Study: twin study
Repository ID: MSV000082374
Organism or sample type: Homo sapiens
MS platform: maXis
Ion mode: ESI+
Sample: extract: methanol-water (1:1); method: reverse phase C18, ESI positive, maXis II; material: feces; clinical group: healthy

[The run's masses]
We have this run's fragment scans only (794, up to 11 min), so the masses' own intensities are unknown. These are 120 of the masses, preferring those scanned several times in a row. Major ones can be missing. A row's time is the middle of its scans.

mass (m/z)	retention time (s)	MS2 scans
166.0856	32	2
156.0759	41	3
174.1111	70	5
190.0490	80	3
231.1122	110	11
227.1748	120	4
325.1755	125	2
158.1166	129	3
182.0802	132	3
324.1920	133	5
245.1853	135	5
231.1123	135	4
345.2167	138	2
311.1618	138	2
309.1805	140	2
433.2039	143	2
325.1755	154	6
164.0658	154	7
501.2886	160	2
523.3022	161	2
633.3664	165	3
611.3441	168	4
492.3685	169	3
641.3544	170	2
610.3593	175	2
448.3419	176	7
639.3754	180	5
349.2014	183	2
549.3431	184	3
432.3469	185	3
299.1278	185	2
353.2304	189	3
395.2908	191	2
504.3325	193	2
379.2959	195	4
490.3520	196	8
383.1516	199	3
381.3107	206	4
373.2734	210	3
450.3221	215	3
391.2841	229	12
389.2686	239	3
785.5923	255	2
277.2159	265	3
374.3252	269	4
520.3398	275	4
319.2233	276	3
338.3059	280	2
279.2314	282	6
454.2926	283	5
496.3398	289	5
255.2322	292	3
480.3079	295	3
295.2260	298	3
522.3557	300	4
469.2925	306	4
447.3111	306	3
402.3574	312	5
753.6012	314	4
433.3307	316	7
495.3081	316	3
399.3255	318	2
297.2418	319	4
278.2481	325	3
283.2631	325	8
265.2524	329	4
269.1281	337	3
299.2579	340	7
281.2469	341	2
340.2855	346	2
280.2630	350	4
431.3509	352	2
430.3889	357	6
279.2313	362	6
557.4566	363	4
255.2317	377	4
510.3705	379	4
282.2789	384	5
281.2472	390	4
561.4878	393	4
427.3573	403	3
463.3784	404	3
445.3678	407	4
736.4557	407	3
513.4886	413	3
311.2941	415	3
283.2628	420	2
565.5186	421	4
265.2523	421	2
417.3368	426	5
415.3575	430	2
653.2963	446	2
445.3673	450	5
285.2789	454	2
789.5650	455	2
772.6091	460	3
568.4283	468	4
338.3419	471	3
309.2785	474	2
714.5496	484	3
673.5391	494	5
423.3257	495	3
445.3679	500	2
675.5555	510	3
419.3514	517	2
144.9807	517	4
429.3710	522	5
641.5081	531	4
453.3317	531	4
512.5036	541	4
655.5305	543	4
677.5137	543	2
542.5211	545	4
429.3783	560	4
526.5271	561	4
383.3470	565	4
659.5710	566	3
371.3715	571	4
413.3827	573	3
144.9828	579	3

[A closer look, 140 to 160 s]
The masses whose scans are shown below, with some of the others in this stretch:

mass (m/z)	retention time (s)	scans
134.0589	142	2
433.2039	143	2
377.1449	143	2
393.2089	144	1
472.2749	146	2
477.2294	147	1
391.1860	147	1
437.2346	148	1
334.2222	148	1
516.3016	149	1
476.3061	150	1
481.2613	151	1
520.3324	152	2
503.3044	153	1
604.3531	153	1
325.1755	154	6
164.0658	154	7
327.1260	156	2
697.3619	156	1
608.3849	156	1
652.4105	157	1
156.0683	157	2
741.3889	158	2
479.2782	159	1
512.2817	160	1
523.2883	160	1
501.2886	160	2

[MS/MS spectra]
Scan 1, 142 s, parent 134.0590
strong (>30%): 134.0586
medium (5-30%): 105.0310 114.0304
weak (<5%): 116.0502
Best ion formula, uncertain: C8H8NO+. This scan alone may not settle the call.

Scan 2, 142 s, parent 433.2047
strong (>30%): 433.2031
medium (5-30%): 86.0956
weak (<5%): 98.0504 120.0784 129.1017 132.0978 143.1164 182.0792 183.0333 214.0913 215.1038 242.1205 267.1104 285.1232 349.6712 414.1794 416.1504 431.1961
Fragments with one fitting formula: 129.1017 C6H13N2O+, 86.0956 C5H12N+.

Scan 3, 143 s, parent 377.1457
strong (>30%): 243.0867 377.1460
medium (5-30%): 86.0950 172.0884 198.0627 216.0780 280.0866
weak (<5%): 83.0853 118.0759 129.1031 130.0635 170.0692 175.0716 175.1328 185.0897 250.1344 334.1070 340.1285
Fragments with one fitting formula: 130.0635 C9H8N+, 86.0950 C5H12N+, 83.0853 C6H11+.

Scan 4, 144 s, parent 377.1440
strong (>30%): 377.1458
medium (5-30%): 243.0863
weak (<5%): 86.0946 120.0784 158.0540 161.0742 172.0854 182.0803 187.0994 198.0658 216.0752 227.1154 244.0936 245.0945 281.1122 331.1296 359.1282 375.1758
Likely Riboflavin, Cc1cc2nc3c(=O)[nH]c(=O)nc-3n(CC(O)C(O)C(O)CO)c2cc1C (C17H20N4O6, [M+H]+). Class: Pteridines and derivatives.
Peak assignments: 158.0540 = C5H8N3O3+ | 172.0854 = C10H10N3+ | 182.0803 = C9H12NO3+ | 198.0658 = C11H8N3O+ | 216.0752 = C11H10N3O2+ | 227.1154 = C14H15N2O+ | 281.1122 = C13H17N2O5+ | 377.1458 = C17H21N4O6+ precursor
Possible structures for C17H20N4O6 [M+H]+ (probability): Riboflavin, Cc1cc2nc3c(=O)[nH]c(=O)nc-3n(CC(O)C(O)C(O)CO)c2cc1C, p=0.79 | Cc1cc2nc(-c3nnco3)c(=O)n(CC(O)C(O)C(O)CO)c2cc1C, p=0.06 | Cc1cc2nc3[nH]c(=O)n(CC(O)C(O)C(O)CO)c(=O)c3nc2cc1C, p=0.03 | something else, p=0.12

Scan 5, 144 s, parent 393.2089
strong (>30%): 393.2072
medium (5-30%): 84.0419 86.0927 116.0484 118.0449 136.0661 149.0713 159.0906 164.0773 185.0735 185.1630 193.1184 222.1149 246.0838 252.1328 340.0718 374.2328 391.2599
The ion is C16H34NaO9+. This ion alone may not settle the call.

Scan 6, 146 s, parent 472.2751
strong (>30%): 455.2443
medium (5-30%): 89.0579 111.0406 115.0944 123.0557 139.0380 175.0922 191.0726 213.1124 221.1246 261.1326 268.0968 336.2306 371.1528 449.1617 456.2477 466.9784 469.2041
The ion is C20H42NO11+. This scan alone may not settle the call.

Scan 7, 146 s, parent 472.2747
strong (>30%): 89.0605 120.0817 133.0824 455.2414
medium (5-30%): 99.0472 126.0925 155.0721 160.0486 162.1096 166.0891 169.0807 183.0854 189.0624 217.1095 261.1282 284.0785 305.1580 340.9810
The ion is C20H42NO11+. This scan alone may not settle the call.

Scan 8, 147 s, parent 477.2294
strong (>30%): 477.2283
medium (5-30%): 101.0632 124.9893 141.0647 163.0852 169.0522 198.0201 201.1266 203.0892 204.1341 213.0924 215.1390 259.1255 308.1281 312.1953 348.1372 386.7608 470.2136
Best ion formula, uncertain: C20H38NaO11+. This ion alone may not settle the call.

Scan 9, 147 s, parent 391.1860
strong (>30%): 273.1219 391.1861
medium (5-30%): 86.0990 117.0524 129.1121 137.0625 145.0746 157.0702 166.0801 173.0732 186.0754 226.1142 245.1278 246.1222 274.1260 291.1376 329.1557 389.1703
Precursor loses C6H10O4 to 245.1278. Fragments with one fitting formula: 145.0746 C9H9N2+, 129.1121 C5H13N4+.

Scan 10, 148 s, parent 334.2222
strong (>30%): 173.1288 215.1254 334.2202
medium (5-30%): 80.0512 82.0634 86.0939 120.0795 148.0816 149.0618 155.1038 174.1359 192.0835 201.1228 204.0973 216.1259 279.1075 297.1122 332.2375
Fragments with one fitting formula: 120.0795 C8H10N+.

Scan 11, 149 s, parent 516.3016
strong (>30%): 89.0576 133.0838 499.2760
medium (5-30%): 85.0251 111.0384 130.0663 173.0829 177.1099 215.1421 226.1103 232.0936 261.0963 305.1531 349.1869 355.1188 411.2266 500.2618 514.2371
Best ion formula, uncertain: C22H46NO12+. This scan alone may not settle the call.

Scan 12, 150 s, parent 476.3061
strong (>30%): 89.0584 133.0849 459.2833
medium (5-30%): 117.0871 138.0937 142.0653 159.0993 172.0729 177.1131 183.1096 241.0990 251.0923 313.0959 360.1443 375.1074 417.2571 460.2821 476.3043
Best ion formula, uncertain: C20H46NO11+.

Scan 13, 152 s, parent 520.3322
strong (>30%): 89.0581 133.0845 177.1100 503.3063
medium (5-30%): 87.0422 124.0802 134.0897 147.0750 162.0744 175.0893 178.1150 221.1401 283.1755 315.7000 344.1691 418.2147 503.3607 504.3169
Likely undecaethylene glycol, OCCOCCOCCOCCOCCOCCOCCOCCOCCOCCOCCO (C22H46O12, [M+NH4]+). This scan alone may not settle the call.
Peak assignments: 89.0581 = C4H9O2+ | 133.0845 = C6H13O3+ | 162.0744 = C6H12NO4+ | 177.1100 = C8H17O4+ | 221.1401 = C13H19NO2+•
Possible structures for C22H46O12 [M+NH4]+ (probability): undecaethylene glycol, OCCOCCOCCOCCOCCOCCOCCOCCOCCOCCOCCO, p=0.78 | CCOC(O)COCCOCCOCCOCCOCCOCCOCCOCCOCCO, p=0.03 | something else, p=0.19

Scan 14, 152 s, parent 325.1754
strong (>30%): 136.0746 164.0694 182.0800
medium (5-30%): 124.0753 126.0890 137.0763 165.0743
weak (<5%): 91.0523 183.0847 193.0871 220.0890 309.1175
Ion C16H25N2O5+, likely [M+H]+ of C16H24N2O5; structure open. This scan alone may not settle the call.
Peak assignments: 124.0753 = C7H10NO+ | 136.0746 = C8H10NO+ | 164.0694 = C9H10NO2+ | 182.0800 = C9H12NO3+

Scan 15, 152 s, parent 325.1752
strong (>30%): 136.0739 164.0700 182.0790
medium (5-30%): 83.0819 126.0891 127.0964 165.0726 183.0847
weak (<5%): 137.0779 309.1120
Ion C16H25N2O5+, likely [M+H]+ of C16H24N2O5; structure open. This scan alone may not settle the call.
Peak assignments: 136.0739 = C8H10NO+ | 164.0700 = C9H10NO2+ | 182.0790 = C9H12NO3+

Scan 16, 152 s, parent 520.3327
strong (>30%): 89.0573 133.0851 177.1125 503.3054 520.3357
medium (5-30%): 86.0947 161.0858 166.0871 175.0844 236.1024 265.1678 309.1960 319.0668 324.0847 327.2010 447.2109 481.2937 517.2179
Likely undecaethylene glycol, OCCOCCOCCOCCOCCOCCOCCOCCOCCOCCOCCO (C22H46O12, [M+NH4]+).

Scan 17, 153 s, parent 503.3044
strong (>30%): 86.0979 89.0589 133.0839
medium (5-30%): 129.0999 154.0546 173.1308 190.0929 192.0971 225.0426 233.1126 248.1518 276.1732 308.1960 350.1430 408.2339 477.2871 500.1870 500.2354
Appears at about the same time as scan 13, and together they fit one molecule, C22H46O12, as [M+NH4]+ there and [M+H]+ here. Going by this scan only: Fragments with one fitting formula: 173.1308 C13H17+, 89.0589 C4H9O2+.

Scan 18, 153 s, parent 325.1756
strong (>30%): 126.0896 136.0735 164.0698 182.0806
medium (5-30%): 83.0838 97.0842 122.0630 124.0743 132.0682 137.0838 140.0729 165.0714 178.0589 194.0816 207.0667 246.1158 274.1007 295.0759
Ion C16H25N2O5+, likely [M+H]+ of C16H24N2O5; structure open. This scan alone may not settle the call.
Peak assignments: 124.0743 = C7H10NO+ | 126.0896 = C7H12NO+ | 164.0698 = C9H10NO2+ | 182.0806 = C9H12NO3+

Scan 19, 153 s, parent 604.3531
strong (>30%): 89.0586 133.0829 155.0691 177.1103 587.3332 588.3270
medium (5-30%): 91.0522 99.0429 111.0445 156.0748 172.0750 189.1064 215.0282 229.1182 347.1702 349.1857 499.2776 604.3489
The ion is C26H54NO14+. This scan alone may not settle the call.

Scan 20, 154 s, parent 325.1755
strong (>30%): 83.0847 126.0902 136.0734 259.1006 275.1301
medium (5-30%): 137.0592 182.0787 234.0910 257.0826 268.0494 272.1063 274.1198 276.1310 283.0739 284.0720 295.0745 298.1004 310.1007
Best ion formula, uncertain: C16H25N2O5+. This scan alone may not settle the call.

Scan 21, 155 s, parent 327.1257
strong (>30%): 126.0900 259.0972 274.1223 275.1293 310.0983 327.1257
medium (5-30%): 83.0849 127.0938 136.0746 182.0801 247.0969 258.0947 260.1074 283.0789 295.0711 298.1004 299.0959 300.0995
Ion C19H20ClN2O+, likely [M+H]+ of C19H19ClN2O; structure open. Class: Benzazepines.
Peak assignments: 83.0849 = C6H11+ | 126.0900 = C7H12NO+ | 136.0746 = C8H10NO+ | 247.0969 = C14H16ClN2+ | 259.0972 = C15H16ClN2+ | 260.1074 = C15H17ClN2+• | 274.1223 = C16H19ClN2+• | 300.0995 = C17H17ClN2O+• | 310.0983 = C19H17ClNO+ | 327.1257 = C19H20ClN2O+ precursor

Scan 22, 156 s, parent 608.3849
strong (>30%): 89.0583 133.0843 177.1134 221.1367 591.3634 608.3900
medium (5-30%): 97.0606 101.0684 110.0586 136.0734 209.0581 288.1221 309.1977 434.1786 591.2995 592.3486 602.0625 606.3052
The ion is C26H58NO14+. Class: Organooxygen compounds.
Peak assignments: 89.0583 = C4H9O2+ | 133.0843 = C6H13O3+ | 177.1134 = C11H15NO+• | 209.0581 = C14H9O2+ | 221.1367 = C10H21O5+ | 288.1221 = C16H18NO4+ | 592.3486 = C25H54NO14+

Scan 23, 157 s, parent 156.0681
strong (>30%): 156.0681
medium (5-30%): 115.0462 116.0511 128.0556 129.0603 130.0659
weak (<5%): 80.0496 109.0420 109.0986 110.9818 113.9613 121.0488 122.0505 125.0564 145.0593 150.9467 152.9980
Not annotated.

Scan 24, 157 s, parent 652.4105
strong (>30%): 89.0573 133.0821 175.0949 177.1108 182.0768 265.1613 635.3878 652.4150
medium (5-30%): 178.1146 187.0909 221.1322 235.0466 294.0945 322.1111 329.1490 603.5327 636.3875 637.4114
Likely HO-PEG14-OH, OCCOCCOCCOCCOCCOCCOCCOCCOCCOCCOCCOCCOCCOCCO (C28H58O15, [M+NH4]+).

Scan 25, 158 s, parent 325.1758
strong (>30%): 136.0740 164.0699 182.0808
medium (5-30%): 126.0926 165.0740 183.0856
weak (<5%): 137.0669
Best ion formula, uncertain: C16H25N2O5+. This scan alone may not settle the call.
Peak assignments: 136.0740 = C8H10NO+ | 164.0699 = C9H10NO2+ | 182.0808 = C9H12NO3+

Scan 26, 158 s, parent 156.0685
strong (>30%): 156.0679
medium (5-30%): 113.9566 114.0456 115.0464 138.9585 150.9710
Best ion formula, uncertain: C6H11N3P+.

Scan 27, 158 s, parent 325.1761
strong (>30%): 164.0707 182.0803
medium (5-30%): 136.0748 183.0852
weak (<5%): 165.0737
Best ion formula, uncertain: C16H25N2O5+. This scan alone may not settle the call.
Peak assignments: 136.0748 = C8H10NO+ | 182.0803 = C9H12NO3+

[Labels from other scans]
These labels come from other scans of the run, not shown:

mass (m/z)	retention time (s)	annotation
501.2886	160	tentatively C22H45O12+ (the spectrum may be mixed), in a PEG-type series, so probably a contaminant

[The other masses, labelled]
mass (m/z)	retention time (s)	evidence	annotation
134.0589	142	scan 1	tentatively C8H8NO+
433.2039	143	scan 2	unassigned
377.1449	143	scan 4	likely Riboflavin, C17H20N4O6 [M+H]+
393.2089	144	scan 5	probably C16H34NaO9+
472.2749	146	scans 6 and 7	probably C20H42NO11+
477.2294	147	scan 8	tentatively C20H38NaO11+
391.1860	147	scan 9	unassigned
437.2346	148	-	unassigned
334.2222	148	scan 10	unassigned
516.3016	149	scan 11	tentatively C22H46NO12+
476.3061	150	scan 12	tentatively C20H46NO11+
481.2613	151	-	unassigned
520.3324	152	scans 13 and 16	likely undecaethylene glycol, C22H46O12 [M+NH4]+, usually a lab contaminant
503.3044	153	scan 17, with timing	probably [M+H]+ of the molecule that gives 520.3324 (likely undecaethylene glycol), usually a lab contaminant
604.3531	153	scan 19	probably C26H54NO14+
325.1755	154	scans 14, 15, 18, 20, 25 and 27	probably C16H24N2O5 [M+H]+
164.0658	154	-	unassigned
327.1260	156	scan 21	probably C19H19ClN2O [M+H]+
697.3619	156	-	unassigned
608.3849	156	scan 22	C26H58NO14+
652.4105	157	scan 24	likely HO-PEG14-OH, C28H58O15 [M+NH4]+, usually a lab contaminant
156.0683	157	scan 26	tentatively C6H11N3P+
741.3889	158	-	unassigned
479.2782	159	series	likely an ethoxylated polymer, in a series 44.026 Da apart in neutral mass
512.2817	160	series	likely an ethoxylated polymer, in a series 44.026 Da apart in neutral mass
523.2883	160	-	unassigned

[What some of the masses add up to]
- At 152 s, 2 masses probably come from one molecule, likely undecaethylene glycol (C22H46O12), usually a lab contaminant: 520.3324 [M+NH4]+ and 503.3044 [M+H]+.